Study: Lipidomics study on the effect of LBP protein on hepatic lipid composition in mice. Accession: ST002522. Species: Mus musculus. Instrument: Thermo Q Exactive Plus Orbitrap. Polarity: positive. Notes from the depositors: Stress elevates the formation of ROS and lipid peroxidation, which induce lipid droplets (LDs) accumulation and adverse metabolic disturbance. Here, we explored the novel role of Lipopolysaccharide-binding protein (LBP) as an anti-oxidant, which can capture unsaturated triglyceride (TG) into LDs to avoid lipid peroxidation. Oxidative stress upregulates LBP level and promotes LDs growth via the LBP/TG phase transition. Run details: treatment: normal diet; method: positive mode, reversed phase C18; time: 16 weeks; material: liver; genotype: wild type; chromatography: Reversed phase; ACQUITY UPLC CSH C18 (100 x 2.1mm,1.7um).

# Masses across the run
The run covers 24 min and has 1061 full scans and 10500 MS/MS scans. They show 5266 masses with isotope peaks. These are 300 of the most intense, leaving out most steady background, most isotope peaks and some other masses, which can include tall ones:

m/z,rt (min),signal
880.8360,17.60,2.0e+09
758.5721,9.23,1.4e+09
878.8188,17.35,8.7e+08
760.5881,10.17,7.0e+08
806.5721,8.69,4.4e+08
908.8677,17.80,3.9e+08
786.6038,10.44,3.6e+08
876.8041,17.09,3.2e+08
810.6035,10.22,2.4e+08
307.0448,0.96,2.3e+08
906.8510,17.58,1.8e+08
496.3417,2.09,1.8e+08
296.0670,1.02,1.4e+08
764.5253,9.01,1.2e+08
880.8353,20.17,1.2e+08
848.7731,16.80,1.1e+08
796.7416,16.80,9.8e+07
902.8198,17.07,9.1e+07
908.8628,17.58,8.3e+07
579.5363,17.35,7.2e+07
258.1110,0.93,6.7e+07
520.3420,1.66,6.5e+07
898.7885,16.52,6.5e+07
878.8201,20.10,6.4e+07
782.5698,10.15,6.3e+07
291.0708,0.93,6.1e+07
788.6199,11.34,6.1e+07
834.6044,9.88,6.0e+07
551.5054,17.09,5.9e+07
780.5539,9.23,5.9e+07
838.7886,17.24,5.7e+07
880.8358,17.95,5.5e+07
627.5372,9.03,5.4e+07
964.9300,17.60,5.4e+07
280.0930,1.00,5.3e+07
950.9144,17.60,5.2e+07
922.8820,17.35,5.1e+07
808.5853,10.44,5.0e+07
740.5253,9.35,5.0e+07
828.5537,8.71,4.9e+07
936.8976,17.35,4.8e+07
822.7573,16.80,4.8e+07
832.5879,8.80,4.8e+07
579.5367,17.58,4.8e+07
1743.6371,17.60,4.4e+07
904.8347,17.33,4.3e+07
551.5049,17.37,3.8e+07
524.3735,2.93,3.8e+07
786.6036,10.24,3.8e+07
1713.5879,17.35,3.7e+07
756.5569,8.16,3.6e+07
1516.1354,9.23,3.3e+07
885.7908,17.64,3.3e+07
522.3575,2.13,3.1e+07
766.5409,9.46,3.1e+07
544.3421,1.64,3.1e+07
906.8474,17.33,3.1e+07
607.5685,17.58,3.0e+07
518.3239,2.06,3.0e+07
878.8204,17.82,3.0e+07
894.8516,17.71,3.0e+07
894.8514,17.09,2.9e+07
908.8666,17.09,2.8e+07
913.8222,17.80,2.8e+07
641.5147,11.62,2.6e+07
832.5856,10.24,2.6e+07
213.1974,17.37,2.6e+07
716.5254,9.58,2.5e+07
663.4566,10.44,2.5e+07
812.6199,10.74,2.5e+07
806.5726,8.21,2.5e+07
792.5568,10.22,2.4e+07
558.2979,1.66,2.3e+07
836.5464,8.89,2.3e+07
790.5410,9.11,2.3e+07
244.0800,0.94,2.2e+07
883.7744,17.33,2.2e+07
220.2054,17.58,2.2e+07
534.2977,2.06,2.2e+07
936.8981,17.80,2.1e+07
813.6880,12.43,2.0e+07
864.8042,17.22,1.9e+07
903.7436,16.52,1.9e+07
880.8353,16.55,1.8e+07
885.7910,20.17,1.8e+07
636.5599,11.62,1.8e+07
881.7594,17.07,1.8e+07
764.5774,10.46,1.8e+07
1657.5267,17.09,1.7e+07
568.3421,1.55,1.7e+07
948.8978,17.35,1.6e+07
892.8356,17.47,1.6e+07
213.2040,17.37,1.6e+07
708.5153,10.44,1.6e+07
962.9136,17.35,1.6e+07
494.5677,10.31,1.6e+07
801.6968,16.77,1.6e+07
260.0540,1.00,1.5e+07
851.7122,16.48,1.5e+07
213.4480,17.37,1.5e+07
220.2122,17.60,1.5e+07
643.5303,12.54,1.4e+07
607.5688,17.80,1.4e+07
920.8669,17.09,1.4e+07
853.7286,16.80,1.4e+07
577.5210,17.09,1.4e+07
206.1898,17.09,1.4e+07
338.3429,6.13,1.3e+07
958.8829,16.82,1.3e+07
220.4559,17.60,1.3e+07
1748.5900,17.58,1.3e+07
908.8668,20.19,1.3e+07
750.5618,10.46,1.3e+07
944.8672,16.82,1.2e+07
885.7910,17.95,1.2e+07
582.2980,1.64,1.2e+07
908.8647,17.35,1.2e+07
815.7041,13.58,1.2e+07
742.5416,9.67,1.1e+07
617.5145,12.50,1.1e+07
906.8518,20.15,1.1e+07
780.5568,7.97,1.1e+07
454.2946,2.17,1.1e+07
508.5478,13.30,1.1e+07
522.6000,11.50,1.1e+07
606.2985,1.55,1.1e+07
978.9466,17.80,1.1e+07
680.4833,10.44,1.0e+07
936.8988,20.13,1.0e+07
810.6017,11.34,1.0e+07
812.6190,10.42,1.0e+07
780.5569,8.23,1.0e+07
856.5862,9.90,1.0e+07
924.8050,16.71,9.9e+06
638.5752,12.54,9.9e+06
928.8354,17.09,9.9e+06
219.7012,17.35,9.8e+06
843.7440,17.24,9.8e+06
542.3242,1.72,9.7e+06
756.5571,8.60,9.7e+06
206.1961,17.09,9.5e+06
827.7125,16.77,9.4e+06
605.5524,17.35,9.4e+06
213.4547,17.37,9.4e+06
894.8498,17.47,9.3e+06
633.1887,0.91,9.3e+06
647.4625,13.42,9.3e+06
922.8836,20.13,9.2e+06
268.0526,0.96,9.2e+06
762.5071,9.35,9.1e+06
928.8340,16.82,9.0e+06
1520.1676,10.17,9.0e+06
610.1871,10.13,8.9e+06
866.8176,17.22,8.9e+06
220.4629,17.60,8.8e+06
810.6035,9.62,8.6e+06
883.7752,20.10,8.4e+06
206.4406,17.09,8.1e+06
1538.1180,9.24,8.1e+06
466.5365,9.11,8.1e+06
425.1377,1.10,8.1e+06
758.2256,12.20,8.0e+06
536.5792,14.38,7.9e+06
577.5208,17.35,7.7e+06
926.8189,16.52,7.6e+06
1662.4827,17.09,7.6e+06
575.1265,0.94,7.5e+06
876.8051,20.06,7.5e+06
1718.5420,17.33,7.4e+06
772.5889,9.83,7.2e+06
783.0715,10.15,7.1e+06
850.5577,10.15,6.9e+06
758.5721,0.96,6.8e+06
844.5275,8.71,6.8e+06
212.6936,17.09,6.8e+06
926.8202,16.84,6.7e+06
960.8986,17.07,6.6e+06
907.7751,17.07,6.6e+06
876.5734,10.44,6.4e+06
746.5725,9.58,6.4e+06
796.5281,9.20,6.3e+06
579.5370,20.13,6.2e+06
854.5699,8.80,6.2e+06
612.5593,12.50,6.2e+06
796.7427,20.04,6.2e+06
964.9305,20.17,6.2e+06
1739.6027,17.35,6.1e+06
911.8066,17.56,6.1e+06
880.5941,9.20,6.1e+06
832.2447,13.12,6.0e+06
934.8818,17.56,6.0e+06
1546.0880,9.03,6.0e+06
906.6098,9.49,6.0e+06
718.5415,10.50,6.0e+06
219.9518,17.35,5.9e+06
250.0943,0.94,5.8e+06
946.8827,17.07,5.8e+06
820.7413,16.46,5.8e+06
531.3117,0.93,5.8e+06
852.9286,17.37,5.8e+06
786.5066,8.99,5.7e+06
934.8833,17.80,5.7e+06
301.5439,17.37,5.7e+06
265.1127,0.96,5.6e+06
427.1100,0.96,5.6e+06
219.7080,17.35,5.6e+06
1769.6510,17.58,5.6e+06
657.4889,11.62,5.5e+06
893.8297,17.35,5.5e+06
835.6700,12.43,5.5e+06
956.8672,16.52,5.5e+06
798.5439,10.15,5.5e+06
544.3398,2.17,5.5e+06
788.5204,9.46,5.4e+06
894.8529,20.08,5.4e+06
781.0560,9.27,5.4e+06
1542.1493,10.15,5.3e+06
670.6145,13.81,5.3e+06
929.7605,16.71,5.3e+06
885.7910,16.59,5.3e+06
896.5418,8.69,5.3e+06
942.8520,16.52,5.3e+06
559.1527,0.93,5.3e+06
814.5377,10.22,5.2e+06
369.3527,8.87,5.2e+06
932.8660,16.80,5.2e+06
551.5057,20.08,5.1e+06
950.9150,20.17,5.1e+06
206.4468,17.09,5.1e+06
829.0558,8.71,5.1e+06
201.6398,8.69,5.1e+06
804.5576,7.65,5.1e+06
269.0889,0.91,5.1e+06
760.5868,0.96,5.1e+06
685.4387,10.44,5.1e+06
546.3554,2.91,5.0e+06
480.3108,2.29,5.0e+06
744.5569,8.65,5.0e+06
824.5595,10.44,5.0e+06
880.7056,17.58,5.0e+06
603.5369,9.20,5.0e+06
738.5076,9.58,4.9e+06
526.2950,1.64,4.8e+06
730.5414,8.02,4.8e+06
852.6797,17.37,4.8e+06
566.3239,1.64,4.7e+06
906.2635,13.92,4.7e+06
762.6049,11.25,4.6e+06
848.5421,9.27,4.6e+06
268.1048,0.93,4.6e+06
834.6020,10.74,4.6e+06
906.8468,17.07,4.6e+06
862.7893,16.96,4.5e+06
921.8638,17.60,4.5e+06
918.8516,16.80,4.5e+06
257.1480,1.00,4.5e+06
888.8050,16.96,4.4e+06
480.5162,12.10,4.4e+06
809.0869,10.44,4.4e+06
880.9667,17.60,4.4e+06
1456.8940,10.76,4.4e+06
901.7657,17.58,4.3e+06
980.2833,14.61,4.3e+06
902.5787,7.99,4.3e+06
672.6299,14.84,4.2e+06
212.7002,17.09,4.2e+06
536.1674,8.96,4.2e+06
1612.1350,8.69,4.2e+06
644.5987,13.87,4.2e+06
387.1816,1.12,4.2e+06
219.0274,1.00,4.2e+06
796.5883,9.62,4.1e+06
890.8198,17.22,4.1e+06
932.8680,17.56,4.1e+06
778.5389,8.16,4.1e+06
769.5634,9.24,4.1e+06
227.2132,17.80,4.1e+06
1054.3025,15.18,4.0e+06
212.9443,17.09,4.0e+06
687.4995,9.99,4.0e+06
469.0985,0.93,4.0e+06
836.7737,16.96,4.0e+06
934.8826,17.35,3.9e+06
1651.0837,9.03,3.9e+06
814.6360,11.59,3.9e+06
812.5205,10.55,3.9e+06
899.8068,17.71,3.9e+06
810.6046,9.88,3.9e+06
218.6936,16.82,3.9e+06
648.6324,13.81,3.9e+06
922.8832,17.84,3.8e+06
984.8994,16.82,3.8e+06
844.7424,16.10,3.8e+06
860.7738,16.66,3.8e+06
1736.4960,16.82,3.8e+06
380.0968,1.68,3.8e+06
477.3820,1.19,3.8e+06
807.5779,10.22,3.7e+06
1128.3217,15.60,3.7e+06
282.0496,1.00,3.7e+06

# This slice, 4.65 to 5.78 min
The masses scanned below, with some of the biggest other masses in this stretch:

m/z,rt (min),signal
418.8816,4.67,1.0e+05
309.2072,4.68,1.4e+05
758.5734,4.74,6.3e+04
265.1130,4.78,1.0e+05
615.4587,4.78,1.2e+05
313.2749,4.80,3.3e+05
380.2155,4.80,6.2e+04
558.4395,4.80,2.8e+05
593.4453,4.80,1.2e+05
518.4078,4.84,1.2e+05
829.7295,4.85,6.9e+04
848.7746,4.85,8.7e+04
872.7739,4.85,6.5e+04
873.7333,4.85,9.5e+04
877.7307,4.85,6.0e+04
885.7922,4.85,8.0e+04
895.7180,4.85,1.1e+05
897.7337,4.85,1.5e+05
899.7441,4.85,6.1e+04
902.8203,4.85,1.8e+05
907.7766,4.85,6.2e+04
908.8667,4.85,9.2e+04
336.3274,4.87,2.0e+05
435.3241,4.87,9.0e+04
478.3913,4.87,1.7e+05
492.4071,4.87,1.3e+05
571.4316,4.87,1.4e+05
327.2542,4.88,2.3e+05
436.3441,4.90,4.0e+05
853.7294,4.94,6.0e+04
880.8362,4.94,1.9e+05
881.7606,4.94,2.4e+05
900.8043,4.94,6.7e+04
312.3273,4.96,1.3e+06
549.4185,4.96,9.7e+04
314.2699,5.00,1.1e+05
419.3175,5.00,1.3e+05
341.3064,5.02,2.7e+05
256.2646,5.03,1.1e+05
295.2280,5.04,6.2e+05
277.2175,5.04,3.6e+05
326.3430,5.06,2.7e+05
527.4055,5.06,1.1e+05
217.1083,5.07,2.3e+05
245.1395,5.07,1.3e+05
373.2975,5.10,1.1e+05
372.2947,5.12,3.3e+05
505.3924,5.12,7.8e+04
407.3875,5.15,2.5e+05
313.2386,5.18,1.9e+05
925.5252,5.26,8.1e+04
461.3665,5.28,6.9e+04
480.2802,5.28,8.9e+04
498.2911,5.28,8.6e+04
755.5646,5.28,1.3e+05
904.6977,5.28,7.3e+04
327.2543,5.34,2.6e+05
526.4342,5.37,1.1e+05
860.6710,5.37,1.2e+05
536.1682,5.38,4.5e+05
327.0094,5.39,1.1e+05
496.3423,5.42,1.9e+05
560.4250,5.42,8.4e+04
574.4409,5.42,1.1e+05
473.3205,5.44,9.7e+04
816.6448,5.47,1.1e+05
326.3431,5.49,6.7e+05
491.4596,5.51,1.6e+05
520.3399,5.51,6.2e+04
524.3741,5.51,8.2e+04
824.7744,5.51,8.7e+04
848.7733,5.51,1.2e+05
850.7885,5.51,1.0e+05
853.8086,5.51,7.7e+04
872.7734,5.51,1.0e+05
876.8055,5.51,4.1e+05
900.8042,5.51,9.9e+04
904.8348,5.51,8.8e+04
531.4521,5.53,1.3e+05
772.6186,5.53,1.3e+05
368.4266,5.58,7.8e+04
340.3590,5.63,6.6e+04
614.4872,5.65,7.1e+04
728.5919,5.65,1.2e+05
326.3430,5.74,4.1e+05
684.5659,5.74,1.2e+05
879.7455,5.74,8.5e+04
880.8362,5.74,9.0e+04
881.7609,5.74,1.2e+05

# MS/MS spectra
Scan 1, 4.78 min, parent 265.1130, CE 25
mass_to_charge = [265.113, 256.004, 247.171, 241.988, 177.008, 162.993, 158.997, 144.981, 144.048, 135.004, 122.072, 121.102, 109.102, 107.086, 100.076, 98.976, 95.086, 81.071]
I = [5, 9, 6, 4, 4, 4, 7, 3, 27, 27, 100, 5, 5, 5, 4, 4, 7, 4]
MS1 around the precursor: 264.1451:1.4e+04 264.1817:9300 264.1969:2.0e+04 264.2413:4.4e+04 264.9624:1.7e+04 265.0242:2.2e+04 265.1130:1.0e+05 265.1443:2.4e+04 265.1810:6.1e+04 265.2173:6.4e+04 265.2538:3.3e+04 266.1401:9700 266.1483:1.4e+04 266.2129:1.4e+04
Best ion formula, uncertain: C12H17N4OS+. Confidence 0.89. The spectrum may be mixed.
Annotated peaks: 265.113 C12H17N4OS+ (precursor); 144.048 C6H10NOS+; 122.072 C6H8N3+; 121.102 C9H13+; 109.102 C8H13+; 107.086 C8H11+; 100.076 C5H10NO+; 95.086 C7H11+; 81.071 C6H9+

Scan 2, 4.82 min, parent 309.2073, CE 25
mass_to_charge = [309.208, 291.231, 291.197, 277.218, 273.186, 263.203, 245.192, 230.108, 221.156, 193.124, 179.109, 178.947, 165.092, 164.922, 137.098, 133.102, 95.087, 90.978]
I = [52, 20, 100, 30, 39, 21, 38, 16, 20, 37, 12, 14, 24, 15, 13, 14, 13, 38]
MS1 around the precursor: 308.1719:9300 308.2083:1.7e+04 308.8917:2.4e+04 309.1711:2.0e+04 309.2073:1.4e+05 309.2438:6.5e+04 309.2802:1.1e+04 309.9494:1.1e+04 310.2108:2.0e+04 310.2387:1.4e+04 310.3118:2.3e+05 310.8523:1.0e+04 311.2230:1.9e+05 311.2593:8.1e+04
Composition C18H29O4+; not identified further. Confidence 0.98.
Annotated peaks: 309.208 C18H29O4+ (precursor); 291.197 C18H27O3+ (H2O lost); 273.186 C18H25O2+ (2 H2O lost); 263.203 C17H27O2+ (CH2O2 lost); 245.192 C17H25O+ (CH2O2 + H2O lost); 221.156 C14H21O2+ (C4H8O2 lost); 193.124 C12H17O2+; 179.109 C11H15O2+; 165.092 C10H13O2+; 137.098 C9H13O+; 133.102 C10H13+; 95.087 C7H11+

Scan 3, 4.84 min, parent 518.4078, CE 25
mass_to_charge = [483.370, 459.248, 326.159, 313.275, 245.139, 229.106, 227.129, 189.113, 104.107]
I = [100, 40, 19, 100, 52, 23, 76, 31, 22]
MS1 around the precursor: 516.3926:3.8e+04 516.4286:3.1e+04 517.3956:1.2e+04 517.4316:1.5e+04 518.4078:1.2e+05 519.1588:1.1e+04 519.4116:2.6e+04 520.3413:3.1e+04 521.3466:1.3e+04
Best ion formula, uncertain: C28H56NO7+. This spectrum alone may not be enough to confirm it.

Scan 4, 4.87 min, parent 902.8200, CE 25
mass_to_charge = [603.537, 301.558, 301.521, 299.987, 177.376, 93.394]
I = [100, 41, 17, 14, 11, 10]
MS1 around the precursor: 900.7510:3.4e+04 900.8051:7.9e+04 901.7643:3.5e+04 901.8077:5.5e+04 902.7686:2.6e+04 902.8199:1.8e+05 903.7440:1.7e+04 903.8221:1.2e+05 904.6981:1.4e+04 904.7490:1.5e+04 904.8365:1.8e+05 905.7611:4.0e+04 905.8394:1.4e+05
Likely formula C57H104O6 ([M+NH4]+, ion C57H108NO6+). Confidence 0.93. Class: Glycerolipids. A better scan would help confirm this.
Annotated peaks: 603.537 C39H71O4+

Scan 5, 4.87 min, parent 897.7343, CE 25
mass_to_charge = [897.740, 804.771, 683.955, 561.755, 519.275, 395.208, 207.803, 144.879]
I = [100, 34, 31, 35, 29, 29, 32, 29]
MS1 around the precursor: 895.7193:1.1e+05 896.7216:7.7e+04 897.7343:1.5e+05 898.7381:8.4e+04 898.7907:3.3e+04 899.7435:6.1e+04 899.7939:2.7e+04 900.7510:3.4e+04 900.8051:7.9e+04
Composition C55H102KO6+; not identified further. This ion alone may not settle the call. Some main peaks are unassigned, so the spectrum may be mixed.

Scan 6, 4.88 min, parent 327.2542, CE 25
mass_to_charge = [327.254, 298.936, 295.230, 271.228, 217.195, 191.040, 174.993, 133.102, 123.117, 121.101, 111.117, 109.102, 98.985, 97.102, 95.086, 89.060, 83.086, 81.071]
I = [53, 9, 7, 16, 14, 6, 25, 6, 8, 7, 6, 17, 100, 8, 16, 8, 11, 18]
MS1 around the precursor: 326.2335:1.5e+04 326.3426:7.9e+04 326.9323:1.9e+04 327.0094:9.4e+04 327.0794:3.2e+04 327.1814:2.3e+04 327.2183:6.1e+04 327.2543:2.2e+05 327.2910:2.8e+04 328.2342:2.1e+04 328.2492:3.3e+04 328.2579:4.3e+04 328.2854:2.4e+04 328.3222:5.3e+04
Composition C19H35O4+; not identified further. A better scan would help confirm this. The spectrum may be mixed.

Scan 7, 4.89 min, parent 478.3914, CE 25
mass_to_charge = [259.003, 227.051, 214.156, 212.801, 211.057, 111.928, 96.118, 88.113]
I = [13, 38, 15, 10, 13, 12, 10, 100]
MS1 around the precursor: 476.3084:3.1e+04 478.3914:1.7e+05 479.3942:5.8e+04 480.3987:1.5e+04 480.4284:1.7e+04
Best ion formula, uncertain: C29H52NO4+.

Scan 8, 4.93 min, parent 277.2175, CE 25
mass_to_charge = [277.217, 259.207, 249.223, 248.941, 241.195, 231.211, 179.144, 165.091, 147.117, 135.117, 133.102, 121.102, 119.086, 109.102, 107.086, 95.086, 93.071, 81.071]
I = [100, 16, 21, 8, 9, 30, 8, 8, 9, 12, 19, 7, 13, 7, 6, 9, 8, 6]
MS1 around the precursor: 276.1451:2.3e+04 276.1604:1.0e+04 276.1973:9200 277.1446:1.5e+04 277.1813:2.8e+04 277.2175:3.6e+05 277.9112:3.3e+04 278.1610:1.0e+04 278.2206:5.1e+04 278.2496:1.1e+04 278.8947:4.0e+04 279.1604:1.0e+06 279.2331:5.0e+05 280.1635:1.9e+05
Mass differences fit H2O to 259.207, CO to 249.223. Low-mass fragments fit 135.117 C10H15+, 133.102 C10H13+, 121.102 C9H13+, 119.086 C9H11+, 109.102 C8H13+, 107.086 C8H11+, 95.086 C7H11+, 93.071 C7H9+, 81.071 C6H9+. Formula: undetermined. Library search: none.

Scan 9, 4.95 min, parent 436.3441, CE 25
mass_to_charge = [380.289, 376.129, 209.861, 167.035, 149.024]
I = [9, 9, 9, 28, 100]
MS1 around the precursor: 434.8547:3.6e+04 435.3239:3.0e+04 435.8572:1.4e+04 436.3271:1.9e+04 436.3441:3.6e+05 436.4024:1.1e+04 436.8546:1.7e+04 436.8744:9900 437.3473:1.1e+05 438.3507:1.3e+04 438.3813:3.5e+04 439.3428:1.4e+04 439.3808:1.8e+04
Composition C26H46NO4+; not identified further. Confidence 0.92. Class: Benzene and substituted derivatives.
Annotated peaks: 167.035 C8H7O4+; 149.024 C8H5O3+
Possible structures for C26H42O4 [M+NH4]+ (probability): Dinonyl phthalate, CCCCCCCCCOC(=O)c1ccccc1C(=O)OCCCCCCCCC, p=24%; 2-octadecoxycarbonylbenzoic acid, CCCCCCCCCCCCCCCCCCOC(=O)c1ccccc1C(=O)O, p=7%; Octyl decyl phthalate, CCCCCCCCCCOC(=O)c1ccccc1C(=O)OCCCCCCCC, p=7%; bis(2-ethylheptyl) benzene-1,2-dicarboxylate, CCCCCC(CC)COC(=O)c1ccccc1C(=O)OCC(CC)CCCCC, p=4%; 2-octadecan-5-yloxycarbonylbenzoic acid, CCCCCCCCCCCCCC(CCCC)OC(=O)c1ccccc1C(=O)O, p=4%; other, p=54%

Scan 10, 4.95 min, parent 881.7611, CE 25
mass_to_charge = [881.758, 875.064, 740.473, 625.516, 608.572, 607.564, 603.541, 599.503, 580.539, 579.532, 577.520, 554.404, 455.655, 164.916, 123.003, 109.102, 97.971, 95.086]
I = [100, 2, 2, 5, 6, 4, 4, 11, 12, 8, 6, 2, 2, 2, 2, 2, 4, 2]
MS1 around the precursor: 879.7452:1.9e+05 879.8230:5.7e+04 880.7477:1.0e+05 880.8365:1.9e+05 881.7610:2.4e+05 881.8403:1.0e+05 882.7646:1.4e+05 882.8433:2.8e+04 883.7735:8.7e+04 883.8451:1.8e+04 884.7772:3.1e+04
Low-mass fragments fit 109.102 C8H13+, 95.086 C7H11+. Formula: undetermined. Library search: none.

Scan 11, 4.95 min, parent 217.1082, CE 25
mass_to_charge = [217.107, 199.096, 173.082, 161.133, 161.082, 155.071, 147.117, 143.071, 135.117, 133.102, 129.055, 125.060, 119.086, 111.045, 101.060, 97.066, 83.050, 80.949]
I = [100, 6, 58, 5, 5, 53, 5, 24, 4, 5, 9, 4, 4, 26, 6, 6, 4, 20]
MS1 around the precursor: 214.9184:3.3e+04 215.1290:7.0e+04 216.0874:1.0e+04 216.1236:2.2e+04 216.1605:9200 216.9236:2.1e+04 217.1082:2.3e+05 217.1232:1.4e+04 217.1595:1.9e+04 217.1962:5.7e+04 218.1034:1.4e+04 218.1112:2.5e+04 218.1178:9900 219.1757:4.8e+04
Low-mass fragments fit 111.045 C6H7O2+, 101.060 C5H9O2+, 97.066 C6H9O+, 83.050 C5H7O+. Formula: undetermined. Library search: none.

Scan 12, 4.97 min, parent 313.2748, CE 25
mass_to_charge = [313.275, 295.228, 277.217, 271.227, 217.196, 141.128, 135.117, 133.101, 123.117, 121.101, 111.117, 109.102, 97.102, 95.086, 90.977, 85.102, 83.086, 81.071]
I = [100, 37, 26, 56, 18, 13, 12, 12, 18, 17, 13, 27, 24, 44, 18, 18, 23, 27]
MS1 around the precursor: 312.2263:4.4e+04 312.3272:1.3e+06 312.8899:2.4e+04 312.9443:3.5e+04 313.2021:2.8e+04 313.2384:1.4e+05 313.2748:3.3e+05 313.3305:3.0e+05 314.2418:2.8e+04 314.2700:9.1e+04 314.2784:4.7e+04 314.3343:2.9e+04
Composition C19H37O3+; not identified further. Possibly formed in the source. Confidence 0.99. The spectrum may be mixed.
Annotated peaks: 313.275 C19H37O3+ (precursor); 141.128 C9H17O+; 135.117 C10H15+; 123.117 C9H15+; 121.101 C9H13+; 111.117 C8H15+; 109.102 C8H13+; 97.102 C7H13+; 95.086 C7H11+; 85.102 C6H13+; 83.086 C6H11+; 81.071 C6H9+

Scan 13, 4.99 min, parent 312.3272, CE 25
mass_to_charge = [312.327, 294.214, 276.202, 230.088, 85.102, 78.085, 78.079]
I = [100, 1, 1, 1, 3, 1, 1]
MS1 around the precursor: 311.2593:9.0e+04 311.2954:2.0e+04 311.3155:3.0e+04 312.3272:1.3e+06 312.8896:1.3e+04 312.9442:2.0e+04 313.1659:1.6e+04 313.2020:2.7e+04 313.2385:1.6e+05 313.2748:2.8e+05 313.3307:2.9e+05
Best ion formula, uncertain: C20H42NO+.

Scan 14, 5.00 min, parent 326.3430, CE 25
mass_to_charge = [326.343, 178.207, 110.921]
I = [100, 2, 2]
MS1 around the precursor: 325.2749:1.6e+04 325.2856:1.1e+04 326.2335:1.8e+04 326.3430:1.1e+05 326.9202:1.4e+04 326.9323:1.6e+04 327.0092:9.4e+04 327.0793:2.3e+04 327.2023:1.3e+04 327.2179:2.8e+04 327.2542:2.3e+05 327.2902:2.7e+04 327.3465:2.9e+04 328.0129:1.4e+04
Best ion formula, uncertain: C21H44NO+. A better scan would help confirm this.

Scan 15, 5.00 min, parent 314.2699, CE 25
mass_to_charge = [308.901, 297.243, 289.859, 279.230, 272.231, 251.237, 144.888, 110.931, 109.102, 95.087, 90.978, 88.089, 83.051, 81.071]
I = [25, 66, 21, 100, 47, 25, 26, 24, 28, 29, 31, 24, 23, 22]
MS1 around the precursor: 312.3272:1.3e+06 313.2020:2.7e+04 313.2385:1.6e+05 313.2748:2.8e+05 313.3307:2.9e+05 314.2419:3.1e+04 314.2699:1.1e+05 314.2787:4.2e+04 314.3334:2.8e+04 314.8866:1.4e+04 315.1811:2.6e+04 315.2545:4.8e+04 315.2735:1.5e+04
Mass differences fit NH3 to 297.243. Low-mass fragments fit 109.102 C8H13+, 95.087 C7H11+, 81.071 C6H9+. Formula: undetermined. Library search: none.

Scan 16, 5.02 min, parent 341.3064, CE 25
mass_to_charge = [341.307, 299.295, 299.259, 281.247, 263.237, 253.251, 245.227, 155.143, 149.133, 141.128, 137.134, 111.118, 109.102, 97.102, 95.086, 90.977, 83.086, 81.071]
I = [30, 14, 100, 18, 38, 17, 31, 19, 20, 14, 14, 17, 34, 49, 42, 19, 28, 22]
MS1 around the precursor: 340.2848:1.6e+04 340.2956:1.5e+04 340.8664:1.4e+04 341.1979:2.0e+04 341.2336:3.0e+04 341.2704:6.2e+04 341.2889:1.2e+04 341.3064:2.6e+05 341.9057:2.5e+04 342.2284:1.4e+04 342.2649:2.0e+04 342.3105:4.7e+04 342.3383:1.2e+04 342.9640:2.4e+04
Best ion formula, uncertain: C21H41O3+. A better scan would help confirm this. Confidence 0.69.
Annotated peaks: 341.307 C21H41O3+ (precursor); 149.133 C11H17+; 141.128 C9H17O+; 137.134 C10H17+; 111.118 C8H15+; 109.102 C8H13+; 97.102 C7H13+; 95.086 C7H11+; 83.086 C6H11+; 81.071 C6H9+

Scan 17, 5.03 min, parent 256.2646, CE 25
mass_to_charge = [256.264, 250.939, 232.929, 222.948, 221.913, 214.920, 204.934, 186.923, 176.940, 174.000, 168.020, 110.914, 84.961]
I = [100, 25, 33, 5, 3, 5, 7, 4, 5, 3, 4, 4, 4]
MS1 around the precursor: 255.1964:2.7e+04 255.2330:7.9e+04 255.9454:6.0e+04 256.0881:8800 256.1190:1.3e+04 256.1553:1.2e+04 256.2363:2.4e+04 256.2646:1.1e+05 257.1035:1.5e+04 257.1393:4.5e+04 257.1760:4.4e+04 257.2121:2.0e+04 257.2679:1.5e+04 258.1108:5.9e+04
Reads as inorganic or metal-containing ion. Confidence 0.80. The spectrum may be mixed.

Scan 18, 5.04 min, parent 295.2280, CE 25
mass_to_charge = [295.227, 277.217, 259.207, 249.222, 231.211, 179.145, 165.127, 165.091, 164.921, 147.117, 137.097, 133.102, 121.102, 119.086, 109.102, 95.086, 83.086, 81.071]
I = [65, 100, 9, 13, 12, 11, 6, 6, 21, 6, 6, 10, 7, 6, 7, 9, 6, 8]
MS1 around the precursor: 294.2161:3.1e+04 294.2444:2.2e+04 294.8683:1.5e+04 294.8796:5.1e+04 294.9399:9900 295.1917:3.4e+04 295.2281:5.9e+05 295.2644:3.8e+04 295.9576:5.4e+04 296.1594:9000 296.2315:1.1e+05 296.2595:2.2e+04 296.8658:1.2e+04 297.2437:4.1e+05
Composition C18H31O3+; not identified further.

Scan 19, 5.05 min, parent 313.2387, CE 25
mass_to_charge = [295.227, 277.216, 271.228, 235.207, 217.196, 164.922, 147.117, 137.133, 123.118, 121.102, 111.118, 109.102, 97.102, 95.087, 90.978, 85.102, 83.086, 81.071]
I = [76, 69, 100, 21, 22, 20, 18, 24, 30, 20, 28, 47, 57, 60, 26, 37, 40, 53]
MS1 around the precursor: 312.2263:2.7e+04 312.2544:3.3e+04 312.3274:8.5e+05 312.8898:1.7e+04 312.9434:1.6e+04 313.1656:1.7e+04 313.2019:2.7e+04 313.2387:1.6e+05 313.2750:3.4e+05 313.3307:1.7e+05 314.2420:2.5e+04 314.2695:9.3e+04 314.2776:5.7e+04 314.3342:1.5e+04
Composition C18H33O4+; not identified further. Confidence 0.99. The spectrum may be mixed.
Annotated peaks: 235.207 C16H27O+ (C2H6O3 lost); 217.196 C16H25+; 147.117 C11H15+; 137.133 C10H17+; 123.118 C9H15+; 121.102 C9H13+; 111.118 C8H15+; 109.102 C8H13+; 97.102 C7H13+; 95.087 C7H11+; 85.102 C6H13+; 83.086 C6H11+; 81.071 C6H9+

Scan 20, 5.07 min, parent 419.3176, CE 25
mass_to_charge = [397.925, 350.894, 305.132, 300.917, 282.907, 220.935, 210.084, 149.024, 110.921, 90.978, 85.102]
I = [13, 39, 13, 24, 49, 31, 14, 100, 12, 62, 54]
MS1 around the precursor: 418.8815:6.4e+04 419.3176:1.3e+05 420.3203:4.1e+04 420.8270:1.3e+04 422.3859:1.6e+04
Likely formula C26H42O4 ([M+H]+, ion C26H43O4+). Some main peaks are unassigned, so the spectrum may be mixed.

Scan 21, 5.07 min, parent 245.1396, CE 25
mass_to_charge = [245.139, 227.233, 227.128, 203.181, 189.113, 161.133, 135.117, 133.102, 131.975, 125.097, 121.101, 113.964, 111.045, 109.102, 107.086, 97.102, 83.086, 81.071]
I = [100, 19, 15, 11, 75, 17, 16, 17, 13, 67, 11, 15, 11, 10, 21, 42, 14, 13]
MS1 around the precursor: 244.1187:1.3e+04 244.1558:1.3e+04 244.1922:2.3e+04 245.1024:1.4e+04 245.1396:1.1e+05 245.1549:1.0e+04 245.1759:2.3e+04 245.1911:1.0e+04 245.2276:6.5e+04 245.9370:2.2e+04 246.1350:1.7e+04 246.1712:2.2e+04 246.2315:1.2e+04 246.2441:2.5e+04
Low-mass fragments fit 135.117 C10H15+, 109.102 C8H13+, 107.086 C8H11+, 97.102 C7H13+, 83.086 C6H11+, 81.071 C6H9+. Formula: undetermined. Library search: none. The spectrum may be mixed.

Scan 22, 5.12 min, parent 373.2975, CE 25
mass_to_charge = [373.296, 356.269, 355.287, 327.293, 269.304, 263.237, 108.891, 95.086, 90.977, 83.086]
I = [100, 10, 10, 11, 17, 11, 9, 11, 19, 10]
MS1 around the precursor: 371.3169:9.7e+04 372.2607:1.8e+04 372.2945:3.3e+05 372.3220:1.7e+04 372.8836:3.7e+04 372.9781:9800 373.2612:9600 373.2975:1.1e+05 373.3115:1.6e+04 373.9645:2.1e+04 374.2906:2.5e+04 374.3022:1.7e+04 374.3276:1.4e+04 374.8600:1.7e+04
Composition C21H42NO2S+; not identified further. What was isolated is the M+1 isotope of that ion.

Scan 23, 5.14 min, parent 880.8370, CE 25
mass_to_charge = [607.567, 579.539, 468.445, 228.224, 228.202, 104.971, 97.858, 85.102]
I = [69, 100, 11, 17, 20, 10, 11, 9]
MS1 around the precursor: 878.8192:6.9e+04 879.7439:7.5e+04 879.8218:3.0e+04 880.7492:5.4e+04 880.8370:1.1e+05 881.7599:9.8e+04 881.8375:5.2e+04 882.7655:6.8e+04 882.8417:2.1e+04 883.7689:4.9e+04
Level 3: TG 52:0 | C55H106O6 | [M+NH4]+. Only the total of carbons and double bonds is known.
Annotated peaks: 579.539 C37H71O4+; 468.445 C29H58NO3+; 85.102 C6H13+

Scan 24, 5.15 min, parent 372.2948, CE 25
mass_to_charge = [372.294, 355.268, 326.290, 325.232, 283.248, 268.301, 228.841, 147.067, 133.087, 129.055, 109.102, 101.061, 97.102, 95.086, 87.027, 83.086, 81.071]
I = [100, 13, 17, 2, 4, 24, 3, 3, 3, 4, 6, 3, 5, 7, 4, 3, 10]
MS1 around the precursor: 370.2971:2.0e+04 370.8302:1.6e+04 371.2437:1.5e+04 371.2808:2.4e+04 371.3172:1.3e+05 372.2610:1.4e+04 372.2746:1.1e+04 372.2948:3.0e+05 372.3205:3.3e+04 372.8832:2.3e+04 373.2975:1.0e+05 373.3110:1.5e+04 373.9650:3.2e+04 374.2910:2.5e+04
Likely formula C21H41NO2S ([M+H]+, ion C21H42NO2S+). Confidence 0.95. Class: Carboxylic acids and derivatives.
Annotated peaks: 372.294 C21H42NO2S+ (precursor); 355.268 C21H39O2S+ (NH3 lost); 326.290 C20H40NS+ (CH2O2 lost); 283.248 C18H35S+ (C3H7NO2 lost); 268.301 C18H38N+; 109.102 C8H13+; 101.061 C5H9O2+; 97.102 C7H13+; 95.086 C7H11+; 87.027 C4H7S+; 83.086 C6H11+; 81.071 C6H9+
Possible structures for C21H41NO2S [M+H]+ (probability): CCCCCCCCCCCCCCCCCC1NC(C(=O)O)CS1 (in silico), p=22%; other, p=78%

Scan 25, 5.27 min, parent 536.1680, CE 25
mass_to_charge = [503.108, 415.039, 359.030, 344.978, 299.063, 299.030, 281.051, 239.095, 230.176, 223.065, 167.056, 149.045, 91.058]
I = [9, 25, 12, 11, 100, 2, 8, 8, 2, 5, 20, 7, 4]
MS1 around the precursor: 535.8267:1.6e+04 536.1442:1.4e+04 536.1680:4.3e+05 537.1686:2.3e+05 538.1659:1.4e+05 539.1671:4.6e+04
Reads as siloxane background ion. Confidence 0.95.

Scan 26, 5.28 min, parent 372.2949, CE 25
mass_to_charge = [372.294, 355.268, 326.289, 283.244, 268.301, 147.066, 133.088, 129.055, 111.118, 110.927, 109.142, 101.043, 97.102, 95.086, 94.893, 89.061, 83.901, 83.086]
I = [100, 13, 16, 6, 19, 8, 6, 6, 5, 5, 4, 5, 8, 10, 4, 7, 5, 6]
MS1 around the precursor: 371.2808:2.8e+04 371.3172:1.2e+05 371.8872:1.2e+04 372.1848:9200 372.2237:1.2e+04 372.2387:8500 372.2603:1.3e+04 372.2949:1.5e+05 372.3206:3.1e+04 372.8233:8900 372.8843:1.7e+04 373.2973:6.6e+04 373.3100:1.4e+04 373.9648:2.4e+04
Likely formula C21H41NO2S ([M+H]+, ion C21H42NO2S+).

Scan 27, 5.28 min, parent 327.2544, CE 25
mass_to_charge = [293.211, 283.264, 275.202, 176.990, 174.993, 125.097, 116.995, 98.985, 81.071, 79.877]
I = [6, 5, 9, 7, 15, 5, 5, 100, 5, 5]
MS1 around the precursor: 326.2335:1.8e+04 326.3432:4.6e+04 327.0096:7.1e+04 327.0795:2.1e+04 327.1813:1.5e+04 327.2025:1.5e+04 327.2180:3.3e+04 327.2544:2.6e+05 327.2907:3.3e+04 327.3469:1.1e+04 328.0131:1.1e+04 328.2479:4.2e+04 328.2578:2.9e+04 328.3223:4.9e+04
Composition C19H35O4+; not identified further. A better scan would help confirm this. Some main peaks are unassigned, so the spectrum may be mixed.

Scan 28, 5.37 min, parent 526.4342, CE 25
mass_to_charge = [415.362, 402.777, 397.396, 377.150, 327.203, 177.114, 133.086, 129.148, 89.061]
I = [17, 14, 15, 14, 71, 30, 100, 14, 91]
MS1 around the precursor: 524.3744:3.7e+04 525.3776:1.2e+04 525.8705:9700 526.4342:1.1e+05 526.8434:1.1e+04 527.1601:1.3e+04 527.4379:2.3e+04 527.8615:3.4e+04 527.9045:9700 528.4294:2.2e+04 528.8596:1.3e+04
Likely formula C27H56O8 ([M+NH4]+, ion C27H60NO8+). Confidence 0.96. Class: Organooxygen compounds.
Possible structures for C27H56O8 [M+NH4]+ (probability): CCCCCCCCCCCCCOCCOCCOCCOCCOCCOCCOCCO, p=19%; CCCCCCCCCCCC(C)OCCOCCOCCOCCOCCOCCOCCO (in silico), p=10%; other, p=71%

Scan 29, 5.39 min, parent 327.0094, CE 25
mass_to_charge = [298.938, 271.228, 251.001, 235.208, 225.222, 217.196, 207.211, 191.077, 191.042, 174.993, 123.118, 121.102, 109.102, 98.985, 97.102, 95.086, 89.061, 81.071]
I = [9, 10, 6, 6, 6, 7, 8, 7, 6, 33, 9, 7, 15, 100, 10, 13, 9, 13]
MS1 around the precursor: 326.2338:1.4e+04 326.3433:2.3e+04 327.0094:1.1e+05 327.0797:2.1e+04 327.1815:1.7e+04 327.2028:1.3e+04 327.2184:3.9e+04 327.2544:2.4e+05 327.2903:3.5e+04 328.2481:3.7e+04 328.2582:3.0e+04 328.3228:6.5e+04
Composition C9H19Cl3O4P+; not identified further. The spectrum may be mixed.

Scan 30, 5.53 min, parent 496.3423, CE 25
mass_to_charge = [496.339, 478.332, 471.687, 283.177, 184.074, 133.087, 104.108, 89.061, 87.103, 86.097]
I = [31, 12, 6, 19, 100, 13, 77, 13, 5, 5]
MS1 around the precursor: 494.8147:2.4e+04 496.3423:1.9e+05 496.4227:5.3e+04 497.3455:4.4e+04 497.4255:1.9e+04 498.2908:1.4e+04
Lipid: LPC 16:0 (C24H50NO7P, [M+H]+). Branching and the place of the chain on the backbone are not determined.
Annotated peaks: 496.339 C24H51NO7P+ (precursor); 478.332 C24H49NO6P+ (H2O lost); 184.074 C5H15NO4P+; 104.108 C5H14NO+; 86.097 C5H12N+

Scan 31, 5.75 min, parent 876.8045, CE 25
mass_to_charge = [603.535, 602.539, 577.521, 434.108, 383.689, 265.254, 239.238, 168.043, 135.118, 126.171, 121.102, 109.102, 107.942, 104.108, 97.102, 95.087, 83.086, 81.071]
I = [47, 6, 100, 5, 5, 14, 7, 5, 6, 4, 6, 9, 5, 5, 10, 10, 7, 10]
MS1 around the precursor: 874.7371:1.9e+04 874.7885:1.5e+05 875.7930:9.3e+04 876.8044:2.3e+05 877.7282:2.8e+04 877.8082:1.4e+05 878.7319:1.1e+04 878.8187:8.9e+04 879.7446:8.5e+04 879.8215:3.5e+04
Composition C55H106NO6+; not identified further.

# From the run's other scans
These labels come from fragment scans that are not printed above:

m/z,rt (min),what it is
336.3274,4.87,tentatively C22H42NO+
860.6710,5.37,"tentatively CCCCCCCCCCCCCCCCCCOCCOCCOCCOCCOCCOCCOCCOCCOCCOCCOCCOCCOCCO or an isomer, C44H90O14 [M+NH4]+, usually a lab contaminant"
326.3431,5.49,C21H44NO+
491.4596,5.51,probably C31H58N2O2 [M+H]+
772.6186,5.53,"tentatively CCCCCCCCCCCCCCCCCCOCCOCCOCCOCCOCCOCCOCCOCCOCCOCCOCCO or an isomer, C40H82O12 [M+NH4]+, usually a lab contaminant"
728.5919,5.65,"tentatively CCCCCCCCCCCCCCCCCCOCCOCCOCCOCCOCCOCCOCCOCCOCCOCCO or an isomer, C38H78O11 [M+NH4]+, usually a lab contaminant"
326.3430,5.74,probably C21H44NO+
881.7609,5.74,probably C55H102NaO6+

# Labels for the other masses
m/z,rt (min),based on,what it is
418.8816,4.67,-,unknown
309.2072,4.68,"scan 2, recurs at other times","C18H29O4+ (perhaps background, or a peak's tail)"
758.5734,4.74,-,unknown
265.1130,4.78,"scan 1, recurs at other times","tentatively C12H17N4OS+ (the spectrum may be mixed) (perhaps background, or a peak's tail)"
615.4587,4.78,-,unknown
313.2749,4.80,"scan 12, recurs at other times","C19H37O3+ (the spectrum may be mixed) (perhaps background, or a peak's tail)"
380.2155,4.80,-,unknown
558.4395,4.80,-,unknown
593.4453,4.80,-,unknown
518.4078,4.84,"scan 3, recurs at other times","tentatively C28H56NO7+ (perhaps background, or a peak's tail)"
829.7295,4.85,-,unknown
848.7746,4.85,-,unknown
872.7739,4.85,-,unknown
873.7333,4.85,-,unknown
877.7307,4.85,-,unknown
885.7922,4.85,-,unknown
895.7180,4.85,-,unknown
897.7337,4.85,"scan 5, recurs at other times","probably C55H102KO6+ (the spectrum may be mixed) (perhaps background, or a peak's tail)"
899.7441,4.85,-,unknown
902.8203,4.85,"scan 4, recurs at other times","probably C57H104O6 [M+NH4]+ (perhaps background, or a peak's tail)"
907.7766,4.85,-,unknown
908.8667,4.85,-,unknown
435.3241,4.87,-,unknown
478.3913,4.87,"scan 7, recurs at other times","tentatively C29H52NO4+ (perhaps background, or a peak's tail)"
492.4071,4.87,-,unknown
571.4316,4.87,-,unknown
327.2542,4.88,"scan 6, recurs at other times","probably C19H35O4+ (the spectrum may be mixed) (perhaps background, or a peak's tail)"
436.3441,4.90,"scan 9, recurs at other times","C26H46NO4+ (perhaps background, or a peak's tail)"
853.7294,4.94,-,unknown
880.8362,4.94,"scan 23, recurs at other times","TG 52:0, C55H106O6 [M+NH4]+ (perhaps background, or a peak's tail)"
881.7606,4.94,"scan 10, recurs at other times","unknown (perhaps background, or a peak's tail)"
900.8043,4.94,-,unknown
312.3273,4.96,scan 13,tentatively C20H42NO+
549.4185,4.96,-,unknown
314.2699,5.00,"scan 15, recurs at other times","unknown (perhaps background, or a peak's tail)"
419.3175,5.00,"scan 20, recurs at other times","probably C26H42O4 [M+H]+ (the spectrum may be mixed) (perhaps background, or a peak's tail)"
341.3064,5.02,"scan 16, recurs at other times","tentatively C21H41O3+ (perhaps background, or a peak's tail)"
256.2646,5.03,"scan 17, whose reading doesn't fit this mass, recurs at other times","unknown (perhaps background, or a peak's tail)"
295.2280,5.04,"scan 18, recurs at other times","probably C18H31O3+ (perhaps background, or a peak's tail)"
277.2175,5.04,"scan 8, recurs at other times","unknown (perhaps background, or a peak's tail)"
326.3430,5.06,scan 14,tentatively C21H44NO+
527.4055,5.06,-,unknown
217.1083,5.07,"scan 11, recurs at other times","unknown (perhaps background, or a peak's tail)"
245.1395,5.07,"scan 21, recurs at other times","unknown (perhaps background, or a peak's tail)"
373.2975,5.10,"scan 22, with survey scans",probably an isotope peak of 372.2947
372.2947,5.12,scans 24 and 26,probably C21H41NO2S [M+H]+
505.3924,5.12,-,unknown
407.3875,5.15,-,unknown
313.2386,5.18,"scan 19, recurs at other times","C18H33O4+ (the spectrum may be mixed) (perhaps background, or a peak's tail)"
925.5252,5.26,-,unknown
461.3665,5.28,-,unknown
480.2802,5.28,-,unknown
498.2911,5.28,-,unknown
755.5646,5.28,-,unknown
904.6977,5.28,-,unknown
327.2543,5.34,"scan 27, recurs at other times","probably C19H35O4+ (the spectrum may be mixed) (perhaps background, or a peak's tail)"
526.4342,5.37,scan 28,probably C27H56O8 [M+NH4]+
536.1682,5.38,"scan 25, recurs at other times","probably a siloxane background ion (perhaps background, or a peak's tail)"
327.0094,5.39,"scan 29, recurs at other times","probably C9H19Cl3O4P+ (the spectrum may be mixed) (perhaps background, or a peak's tail)"
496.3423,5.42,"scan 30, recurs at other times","LPC 16:0, C24H50NO7P [M+H]+ (perhaps background, or a peak's tail)"
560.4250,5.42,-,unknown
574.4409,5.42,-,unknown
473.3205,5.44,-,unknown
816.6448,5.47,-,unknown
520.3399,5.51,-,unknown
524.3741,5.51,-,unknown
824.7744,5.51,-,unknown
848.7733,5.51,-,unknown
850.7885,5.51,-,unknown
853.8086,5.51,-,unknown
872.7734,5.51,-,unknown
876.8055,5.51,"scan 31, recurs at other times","probably C55H106NO6+ (perhaps background, or a peak's tail)"
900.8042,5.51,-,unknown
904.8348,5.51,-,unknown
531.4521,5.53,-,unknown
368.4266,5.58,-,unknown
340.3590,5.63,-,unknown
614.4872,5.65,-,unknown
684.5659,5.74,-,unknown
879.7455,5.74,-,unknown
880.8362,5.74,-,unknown